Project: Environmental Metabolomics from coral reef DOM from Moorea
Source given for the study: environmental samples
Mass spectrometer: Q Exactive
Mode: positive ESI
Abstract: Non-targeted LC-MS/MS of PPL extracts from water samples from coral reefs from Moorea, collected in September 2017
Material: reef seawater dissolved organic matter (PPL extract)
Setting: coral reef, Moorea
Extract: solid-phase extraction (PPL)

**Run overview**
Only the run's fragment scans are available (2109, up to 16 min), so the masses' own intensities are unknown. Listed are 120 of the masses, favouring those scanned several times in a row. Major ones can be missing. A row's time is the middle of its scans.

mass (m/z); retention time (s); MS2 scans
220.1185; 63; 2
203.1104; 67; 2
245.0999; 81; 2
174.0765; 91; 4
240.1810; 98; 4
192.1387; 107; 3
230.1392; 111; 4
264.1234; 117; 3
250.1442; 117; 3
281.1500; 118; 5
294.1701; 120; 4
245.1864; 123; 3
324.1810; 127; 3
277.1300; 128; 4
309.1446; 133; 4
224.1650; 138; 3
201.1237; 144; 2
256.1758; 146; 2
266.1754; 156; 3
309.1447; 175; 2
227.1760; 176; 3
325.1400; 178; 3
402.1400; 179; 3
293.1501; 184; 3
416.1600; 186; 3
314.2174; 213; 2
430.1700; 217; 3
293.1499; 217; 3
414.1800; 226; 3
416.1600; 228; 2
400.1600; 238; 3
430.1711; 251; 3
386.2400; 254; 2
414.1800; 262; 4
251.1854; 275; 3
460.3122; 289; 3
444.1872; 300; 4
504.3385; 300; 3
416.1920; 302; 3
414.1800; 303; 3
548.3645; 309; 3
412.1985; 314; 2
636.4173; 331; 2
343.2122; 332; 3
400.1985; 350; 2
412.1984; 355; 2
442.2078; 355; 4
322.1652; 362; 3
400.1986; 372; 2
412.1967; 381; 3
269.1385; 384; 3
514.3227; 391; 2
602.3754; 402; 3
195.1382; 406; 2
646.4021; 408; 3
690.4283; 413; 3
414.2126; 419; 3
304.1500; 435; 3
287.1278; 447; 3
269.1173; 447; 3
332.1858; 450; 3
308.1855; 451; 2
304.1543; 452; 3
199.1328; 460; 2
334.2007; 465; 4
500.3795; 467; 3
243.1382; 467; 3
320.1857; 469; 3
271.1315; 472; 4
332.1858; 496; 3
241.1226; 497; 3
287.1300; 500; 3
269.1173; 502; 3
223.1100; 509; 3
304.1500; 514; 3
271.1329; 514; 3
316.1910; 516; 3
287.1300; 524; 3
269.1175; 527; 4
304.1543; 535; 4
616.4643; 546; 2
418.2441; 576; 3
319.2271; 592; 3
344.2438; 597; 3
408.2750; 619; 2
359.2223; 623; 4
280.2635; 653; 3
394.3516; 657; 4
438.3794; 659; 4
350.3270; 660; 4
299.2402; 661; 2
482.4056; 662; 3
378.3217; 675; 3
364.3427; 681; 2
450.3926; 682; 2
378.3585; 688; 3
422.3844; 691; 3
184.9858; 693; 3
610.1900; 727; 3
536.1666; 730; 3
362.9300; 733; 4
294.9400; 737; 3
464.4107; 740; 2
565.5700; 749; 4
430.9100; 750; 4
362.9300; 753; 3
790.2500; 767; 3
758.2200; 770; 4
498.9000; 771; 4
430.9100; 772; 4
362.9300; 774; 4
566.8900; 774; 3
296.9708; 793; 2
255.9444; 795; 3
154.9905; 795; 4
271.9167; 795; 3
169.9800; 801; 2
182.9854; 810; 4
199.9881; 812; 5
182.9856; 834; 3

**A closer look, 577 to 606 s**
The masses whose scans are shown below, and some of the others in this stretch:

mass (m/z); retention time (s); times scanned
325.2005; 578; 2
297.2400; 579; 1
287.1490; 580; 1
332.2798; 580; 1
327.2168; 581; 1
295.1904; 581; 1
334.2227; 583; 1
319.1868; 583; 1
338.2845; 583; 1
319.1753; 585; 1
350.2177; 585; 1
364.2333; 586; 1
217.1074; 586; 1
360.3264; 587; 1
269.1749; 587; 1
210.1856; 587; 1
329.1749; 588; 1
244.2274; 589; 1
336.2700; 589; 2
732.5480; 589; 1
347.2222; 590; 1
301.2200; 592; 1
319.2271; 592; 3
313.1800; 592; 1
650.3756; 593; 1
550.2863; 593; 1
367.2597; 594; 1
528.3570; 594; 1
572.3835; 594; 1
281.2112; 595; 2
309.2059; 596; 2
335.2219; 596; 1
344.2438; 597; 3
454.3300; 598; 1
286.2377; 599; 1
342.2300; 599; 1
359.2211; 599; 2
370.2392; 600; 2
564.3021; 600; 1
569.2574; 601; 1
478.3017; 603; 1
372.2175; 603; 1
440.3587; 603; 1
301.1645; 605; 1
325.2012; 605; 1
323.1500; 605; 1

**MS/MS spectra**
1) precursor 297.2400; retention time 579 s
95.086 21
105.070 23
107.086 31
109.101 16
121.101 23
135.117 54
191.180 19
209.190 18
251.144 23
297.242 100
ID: Low-mass fragments fit 95.086 C7H11+.

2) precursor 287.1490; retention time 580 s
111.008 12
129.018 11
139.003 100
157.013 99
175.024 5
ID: Likely formula C14H22O6 ([M+H]+, ion C14H23O6+). Likely class: Carboxylic acids and derivatives.
Assigned peaks: m/z 111.008 C5H3O3+ | m/z 129.018 C5H5O4+ | m/z 157.013 C6H5O5+ | m/z 175.024 C6H7O6+

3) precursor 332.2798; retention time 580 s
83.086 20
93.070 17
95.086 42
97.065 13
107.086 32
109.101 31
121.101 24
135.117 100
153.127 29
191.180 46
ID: Likely formula C18H34O4 ([M+NH4]+, ion C18H38NO4+).
Chance of each structure for C18H34O4 [M+NH4]+: CC(C)CC(C)(C#CC(C)(CC(C)C)OCCO)OCCO: 0.29 | none of these: 0.71
Assigned peaks: m/z 83.086 C6H11+ | m/z 93.070 C7H9+ | m/z 95.086 C7H11+ | m/z 97.065 C6H9O+ | m/z 107.086 C8H11+ | m/z 109.101 C8H13+ | m/z 121.101 C9H13+ | m/z 135.117 C10H15+ | m/z 153.127 C10H17O+

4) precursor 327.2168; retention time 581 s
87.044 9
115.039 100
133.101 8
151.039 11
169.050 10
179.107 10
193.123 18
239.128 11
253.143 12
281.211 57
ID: Composition C18H31O5+; not identified further.
Assigned peaks: m/z 87.044 C4H7O2+ | m/z 115.039 C5H7O3+ | m/z 133.101 C10H13+ | m/z 151.039 C8H7O3+ | m/z 169.050 C8H9O4+ | m/z 179.107 C11H15O2+ | m/z 193.123 C12H17O2+ | m/z 239.128 C13H19O4+ (C5H12O lost) | m/z 253.143 C14H21O4+ (C4H10O lost) | m/z 281.211 C17H29O3+ (CH2O2 lost)

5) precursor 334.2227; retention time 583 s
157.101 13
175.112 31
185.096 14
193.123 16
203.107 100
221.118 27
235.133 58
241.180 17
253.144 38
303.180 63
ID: Likely formula C16H28O6 ([M+NH4]+, ion C16H32NO6+).
Assigned peaks: m/z 157.101 C12H13+ | m/z 175.112 C12H15O+ | m/z 203.107 C13H15O2+ | m/z 221.118 C13H17O3+ | m/z 235.133 C14H19O3+ | m/z 241.180 C14H25O3+ (C2H7NO3 lost) | m/z 253.144 C14H21O4+ | m/z 303.180 C15H27O6+ (CH5N lost)

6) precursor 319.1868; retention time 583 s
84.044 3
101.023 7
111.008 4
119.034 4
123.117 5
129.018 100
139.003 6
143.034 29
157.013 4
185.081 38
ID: Likely formula C14H23NO6 ([M+NH4]+, ion C14H27N2O6+). Another ion of the same compound would help confirm this.
Assigned peaks: m/z 101.023 C4H5O3+ | m/z 123.117 C9H15+ | m/z 129.018 C5H5O4+ | m/z 143.034 C6H7O4+ | m/z 157.013 C6H5O5+ | m/z 185.081 C9H13O4+

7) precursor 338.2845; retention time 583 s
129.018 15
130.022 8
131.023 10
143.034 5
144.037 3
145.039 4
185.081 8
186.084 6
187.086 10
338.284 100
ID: Low-mass fragments fit 129.018 C5H5O4+.

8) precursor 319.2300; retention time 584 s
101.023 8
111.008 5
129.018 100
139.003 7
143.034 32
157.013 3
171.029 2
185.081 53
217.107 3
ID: Low-mass fragments fit 101.023 C4H5O3+.

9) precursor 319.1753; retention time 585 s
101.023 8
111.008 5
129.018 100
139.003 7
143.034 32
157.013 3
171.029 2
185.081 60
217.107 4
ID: Likely formula C15H26O7 ([M+H]+, ion C15H27O7+). Likely class: Carboxylic acids and derivatives.
Chance of each structure for C15H26O7 [M+H]+: CCCCOC(=O)CC(O)(CC(=O)OCCCC)C(=O)OC (in silico): 0.12 | CCCCOC(=O)CC(O)(CC(=O)OC)C(=O)OCCCC (in silico): 0.07 | CCCCOC(CC(=O)OC)(CC(=O)OCCC)C(=O)OC: 0.03 | none of these: 0.78
Assigned peaks: m/z 101.023 C4H5O3+ | m/z 111.008 C5H3O3+ | m/z 129.018 C5H5O4+ | m/z 143.034 C6H7O4+ | m/z 185.081 C9H13O4+

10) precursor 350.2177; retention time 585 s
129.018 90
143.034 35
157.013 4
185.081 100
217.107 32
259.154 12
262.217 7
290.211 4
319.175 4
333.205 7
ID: Precursor loses C3H9NO2 to 259.154. Low-mass fragments fit 143.034 C6H7O4+, 129.018 C5H5O4+.

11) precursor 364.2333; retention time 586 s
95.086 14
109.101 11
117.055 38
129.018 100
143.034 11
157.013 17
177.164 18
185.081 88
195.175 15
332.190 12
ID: Likely formula C17H30O7 ([M+NH4]+, ion C17H34NO7+).
Assigned peaks: m/z 95.086 C7H11+ | m/z 109.101 C8H13+ | m/z 117.055 C5H9O3+ | m/z 129.018 C5H5O4+ | m/z 143.034 C6H7O4+ | m/z 157.013 C6H5O5+ | m/z 177.164 C13H21+ | m/z 185.081 C9H13O4+ | m/z 195.175 C13H23O+

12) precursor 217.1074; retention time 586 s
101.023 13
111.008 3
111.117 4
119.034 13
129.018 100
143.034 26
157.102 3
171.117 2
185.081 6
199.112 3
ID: Likely formula C10H16O5 ([M+H]+, ion C10H17O5+). Likely class: Keto acids and derivatives.
Assigned peaks: m/z 101.023 C4H5O3+ | m/z 111.117 C8H15+ | m/z 119.034 C4H7O4+ (C6H10O lost) | m/z 129.018 C5H5O4+ (C5H12O lost) | m/z 143.034 C6H7O4+ (C4H10O lost) | m/z 185.081 C9H13O4+ (CH4O lost)

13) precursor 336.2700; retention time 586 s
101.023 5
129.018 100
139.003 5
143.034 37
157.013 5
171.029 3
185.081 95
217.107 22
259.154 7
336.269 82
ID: Low-mass fragments fit 129.018 C5H5O4+.

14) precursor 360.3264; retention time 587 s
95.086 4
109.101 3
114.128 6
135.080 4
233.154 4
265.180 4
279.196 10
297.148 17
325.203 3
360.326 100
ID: Ion formula probably C24H42NO+.

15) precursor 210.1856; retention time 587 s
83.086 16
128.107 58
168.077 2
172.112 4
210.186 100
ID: Likely formula C13H23NO ([M+H]+, ion C13H24NO+).
Assigned peaks: m/z 83.086 C6H11+ | m/z 128.107 C7H14NO+ (C6H10 lost) | m/z 210.186 precursor

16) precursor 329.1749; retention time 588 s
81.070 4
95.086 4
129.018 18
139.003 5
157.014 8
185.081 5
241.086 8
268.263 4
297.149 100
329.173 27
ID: Composition C20H25O4+; not identified further.
Assigned peaks: m/z 129.018 C5H5O4+ | m/z 185.081 C9H13O4+ | m/z 241.086 C15H13O3+ (C5H12O lost) | m/z 297.149 C19H21O3+ (CH4O lost) | m/z 329.173 precursor

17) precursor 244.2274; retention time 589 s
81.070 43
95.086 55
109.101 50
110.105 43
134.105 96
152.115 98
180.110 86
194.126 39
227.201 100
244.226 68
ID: Likely formula C14H26O2 ([M+NH4]+, ion C14H30NO2+).

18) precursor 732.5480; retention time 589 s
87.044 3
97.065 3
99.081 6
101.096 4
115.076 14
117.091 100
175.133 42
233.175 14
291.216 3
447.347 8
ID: [M+NH4]+ of C36H74O13, probably PPG (12), CC(O)COC(C)COC(C)COC(C)COC(C)COC(C)COC(C)COC(C)COC(C)COC(C)COC(C)COC(C)CO. Likely class: Organooxygen compounds.
Chance of each structure for C36H74O13 [M+NH4]+: PPG (12), CC(O)COC(C)COC(C)COC(C)COC(C)COC(C)COC(C)COC(C)COC(C)COC(C)COC(C)COC(C)CO: 0.89 | none of these: 0.11
Assigned peaks: m/z 99.081 C6H11O+ | m/z 101.096 C6H13O+ | m/z 115.076 C6H11O2+ | m/z 117.091 C6H13O2+ | m/z 175.133 C9H19O3+ | m/z 233.175 C12H25O4+

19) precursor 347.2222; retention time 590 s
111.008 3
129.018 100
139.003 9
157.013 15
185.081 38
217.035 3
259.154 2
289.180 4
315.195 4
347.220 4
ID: Likely formula C21H30O4 ([M+H]+, ion C21H31O4+).
Assigned peaks: m/z 129.018 C5H5O4+ | m/z 185.081 C9H13O4+ | m/z 347.220 precursor

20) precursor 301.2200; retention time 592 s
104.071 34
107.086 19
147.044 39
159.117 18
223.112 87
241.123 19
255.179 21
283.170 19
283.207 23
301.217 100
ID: Precursor loses C2H6O to 255.179. Low-mass fragments fit 104.071 C4H10NO2+.

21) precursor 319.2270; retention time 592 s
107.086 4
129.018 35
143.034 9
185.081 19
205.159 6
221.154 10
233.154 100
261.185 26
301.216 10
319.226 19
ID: Composition C20H31O3+; not identified further.
Assigned peaks: m/z 107.086 C8H11+ | m/z 205.159 C14H21O+ | m/z 221.154 C14H21O2+ (C6H10O lost) | m/z 233.154 C15H21O2+ (C5H10O lost) | m/z 261.185 C17H25O2+ (C3H6O lost) | m/z 301.216 C20H29O2+ (H2O lost) | m/z 319.226 precursor

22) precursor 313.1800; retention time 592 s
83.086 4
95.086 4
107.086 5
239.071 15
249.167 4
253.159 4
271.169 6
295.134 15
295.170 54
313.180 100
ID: Composition C20H25O3+; not identified further.
Assigned peaks: m/z 83.086 C6H11+ | m/z 95.086 C7H11+ | m/z 107.086 C8H11+ | m/z 253.159 C18H21O+ (C2H4O2 lost) | m/z 271.169 C18H23O2+ (C2H2O lost) | m/z 295.170 C20H23O2+ (H2O lost) | m/z 313.180 precursor

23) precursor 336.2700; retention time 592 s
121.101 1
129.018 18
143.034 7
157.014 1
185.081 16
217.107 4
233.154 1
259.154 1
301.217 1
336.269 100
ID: Low-mass fragments fit 129.018 C5H5O4+.

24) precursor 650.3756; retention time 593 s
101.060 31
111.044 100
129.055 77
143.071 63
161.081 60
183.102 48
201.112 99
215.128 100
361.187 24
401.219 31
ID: Likely formula C31H52O13 ([M+NH4]+, ion C31H56NO13+).
Assigned peaks: m/z 101.060 C5H9O2+ | m/z 111.044 C6H7O2+ | m/z 129.055 C6H9O3+ | m/z 143.071 C7H11O3+ | m/z 161.081 C7H13O4+ | m/z 183.102 C10H15O3+ | m/z 201.112 C10H17O4+ | m/z 215.128 C11H19O4+

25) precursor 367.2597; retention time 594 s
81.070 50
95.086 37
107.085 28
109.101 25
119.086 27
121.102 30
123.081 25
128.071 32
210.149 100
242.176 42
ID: Formula candidates: C20H35N2O4+, score 0.85. If right, neutral C20H34N2O4, [M+H]+. Assuming C20H35N2O4+: fragment formulas: 242.176 C13H24NO3+, 210.149 C12H20NO2+, 128.071 C6H10NO2+, 123.081 C8H11O+, 121.102 C9H13+, 119.086 C9H11+, 109.101 C8H13+, 107.085 C8H11+, 95.086 C7H11+, 81.070 C6H9+.

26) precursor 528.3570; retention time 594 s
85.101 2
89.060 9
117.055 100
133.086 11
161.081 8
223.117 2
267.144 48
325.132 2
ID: Precursor ion composition C25H54NO8S+; no structure assigned.
Assigned peaks: m/z 89.060 C4H9O2+ | m/z 117.055 C5H9O3+ | m/z 133.086 C6H13O3+ | m/z 161.081 C7H13O4+ | m/z 267.144 C11H23O7+

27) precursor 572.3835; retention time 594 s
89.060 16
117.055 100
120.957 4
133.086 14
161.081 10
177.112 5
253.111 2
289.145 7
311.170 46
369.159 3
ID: Low-mass fragments fit 161.081 C7H13O4+, 133.086 C6H13O3+, 117.055 C5H9O3+, 89.060 C4H9O2+. Formula candidates: C27H58NO9S+, score 0.28.

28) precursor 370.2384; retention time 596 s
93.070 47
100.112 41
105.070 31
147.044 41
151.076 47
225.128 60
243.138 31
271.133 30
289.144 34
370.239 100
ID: Composition C23H32NO3+; not identified further.
Assigned peaks: m/z 93.070 C7H9+ | m/z 100.112 C6H14N+ | m/z 105.070 C8H9+ | m/z 147.044 C9H7O2+ | m/z 151.076 C9H11O2+ | m/z 225.128 C16H17O+ | m/z 243.138 C16H19O2+ | m/z 271.133 C17H19O3+ (C6H13N lost) | m/z 370.239 precursor

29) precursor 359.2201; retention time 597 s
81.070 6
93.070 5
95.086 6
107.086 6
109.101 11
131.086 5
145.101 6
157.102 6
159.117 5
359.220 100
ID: Ion formula probably C20H32NaO4+.
Assigned peaks: m/z 81.070 C6H9+ | m/z 93.070 C7H9+ | m/z 95.086 C7H11+ | m/z 107.086 C8H11+ | m/z 109.101 C8H13+ | m/z 131.086 C10H11+ | m/z 145.101 C11H13+ | m/z 157.102 C12H13+ | m/z 159.117 C12H15+ | m/z 359.220 precursor

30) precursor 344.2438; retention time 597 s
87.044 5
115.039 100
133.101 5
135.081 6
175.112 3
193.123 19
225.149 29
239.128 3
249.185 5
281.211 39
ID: Ion formula probably C18H34NO5+.
Assigned peaks: m/z 87.044 C4H7O2+ | m/z 115.039 C5H7O3+ | m/z 133.101 C10H13+ | m/z 135.081 C9H11O+ | m/z 225.149 C13H21O3+ | m/z 249.185 C16H25O2+ | m/z 281.211 C17H29O3+ (CH5NO2 lost)

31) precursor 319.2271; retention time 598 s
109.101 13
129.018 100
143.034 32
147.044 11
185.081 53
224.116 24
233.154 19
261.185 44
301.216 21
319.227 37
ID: Composition C20H31O3+; not identified further. Much of the strong signal is not assigned to this ion.

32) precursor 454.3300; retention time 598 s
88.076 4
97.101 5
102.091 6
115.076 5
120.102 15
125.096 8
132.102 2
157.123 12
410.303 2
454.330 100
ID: Likely formula C22H48NO6P ([M+H]+, ion C22H49NO6P+). A better scan would help confirm this.
Assigned peaks: m/z 88.076 C4H10NO+ | m/z 97.101 C7H13+ | m/z 102.091 C5H12NO+ | m/z 115.076 C6H11O2+ | m/z 120.102 C5H14NO2+ | m/z 125.096 C8H13O+ | m/z 132.102 C6H14NO2+ | m/z 157.123 C9H17O2+ | m/z 410.303 C20H45NO5P+ (C2H4O lost) | m/z 454.330 precursor

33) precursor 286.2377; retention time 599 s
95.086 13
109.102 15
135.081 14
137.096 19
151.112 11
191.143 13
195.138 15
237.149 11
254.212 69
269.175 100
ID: Ion formula probably C16H32NO3+. Another ion of the same compound would help confirm this.
Assigned peaks: m/z 95.086 C7H11+ | m/z 109.102 C8H13+ | m/z 135.081 C9H11O+ | m/z 137.096 C9H13O+ | m/z 151.112 C10H15O+ | m/z 191.143 C13H19O+ | m/z 254.212 C15H28NO2+ (CH4O lost)

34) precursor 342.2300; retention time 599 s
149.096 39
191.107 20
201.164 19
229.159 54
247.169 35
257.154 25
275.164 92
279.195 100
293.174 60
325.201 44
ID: Low-mass fragments fit 149.096 C10H13O+.

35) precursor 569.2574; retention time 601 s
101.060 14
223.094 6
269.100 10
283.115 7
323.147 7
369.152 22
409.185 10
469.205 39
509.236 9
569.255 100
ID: Likely formula C26H42O12 ([M+Na]+, ion C26H42NaO12+).
Assigned peaks: m/z 101.060 C5H9O2+ | m/z 223.094 C10H16NaO4+ | m/z 269.100 C11H18NaO6+ | m/z 283.115 C12H20NaO6+ | m/z 323.147 C15H24NaO6+ | m/z 369.152 C16H26NaO8+ | m/z 409.185 C19H30NaO8+ | m/z 469.205 C21H34NaO10+ | m/z 509.236 C24H38NaO10+ (C2H4O2 lost) | m/z 569.255 precursor

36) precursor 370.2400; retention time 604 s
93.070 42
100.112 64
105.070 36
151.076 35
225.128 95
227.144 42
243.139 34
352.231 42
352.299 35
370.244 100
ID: Precursor loses H2O to 352.231. Low-mass fragments fit 151.076 C9H11O2+, 105.070 C8H9+, 100.112 C6H14N+, 93.070 C7H9+.

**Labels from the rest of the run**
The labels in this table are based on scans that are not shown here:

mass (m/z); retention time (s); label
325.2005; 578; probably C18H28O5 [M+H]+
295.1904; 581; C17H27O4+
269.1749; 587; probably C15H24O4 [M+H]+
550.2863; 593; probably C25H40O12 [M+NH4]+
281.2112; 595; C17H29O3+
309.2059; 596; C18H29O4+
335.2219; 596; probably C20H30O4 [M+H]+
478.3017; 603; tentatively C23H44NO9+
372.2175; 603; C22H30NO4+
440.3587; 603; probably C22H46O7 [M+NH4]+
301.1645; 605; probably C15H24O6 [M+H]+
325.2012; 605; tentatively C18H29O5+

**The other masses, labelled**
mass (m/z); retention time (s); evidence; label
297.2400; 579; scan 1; not assigned
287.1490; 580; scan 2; probably C14H22O6 [M+H]+
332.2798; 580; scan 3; probably C18H34O4 [M+NH4]+
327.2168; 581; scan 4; C18H31O5+
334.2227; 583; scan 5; probably C16H28O6 [M+NH4]+
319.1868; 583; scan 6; probably C14H23NO6 [M+NH4]+
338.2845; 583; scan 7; not assigned
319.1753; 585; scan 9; probably C15H26O7 [M+H]+
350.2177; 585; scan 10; not assigned
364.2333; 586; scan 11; probably C17H30O7 [M+NH4]+
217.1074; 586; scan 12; probably C10H16O5 [M+H]+
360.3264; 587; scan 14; tentatively C24H42NO+
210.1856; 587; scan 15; probably C13H23NO [M+H]+
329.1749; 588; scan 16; C20H25O4+
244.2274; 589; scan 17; probably C14H26O2 [M+NH4]+
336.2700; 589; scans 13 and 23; not assigned
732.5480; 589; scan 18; likely PPG (12), C36H74O13 [M+NH4]+, usually a lab contaminant
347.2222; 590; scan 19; probably C21H30O4 [M+H]+
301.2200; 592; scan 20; not assigned
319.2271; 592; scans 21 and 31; C20H31O3+
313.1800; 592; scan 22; C20H25O3+
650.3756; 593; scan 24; probably C31H52O13 [M+NH4]+
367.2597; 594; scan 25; not assigned
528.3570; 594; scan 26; C25H54NO8S+
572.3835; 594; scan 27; not assigned
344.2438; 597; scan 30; tentatively C18H34NO5+
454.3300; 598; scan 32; probably C22H48NO6P [M+H]+
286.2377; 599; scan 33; tentatively C16H32NO3+
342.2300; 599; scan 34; not assigned
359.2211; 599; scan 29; tentatively C20H32NaO4+
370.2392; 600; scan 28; C23H32NO3+
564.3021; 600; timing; probably [M+NH4]+ of the molecule that gives 569.2574 (C26H42O12)
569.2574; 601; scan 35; probably C26H42O12 [M+Na]+
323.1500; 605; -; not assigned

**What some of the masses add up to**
- At 601 s, 2 masses probably come from one molecule, C26H42O12: 569.2574 [M+Na]+ and 564.3021 [M+NH4]+.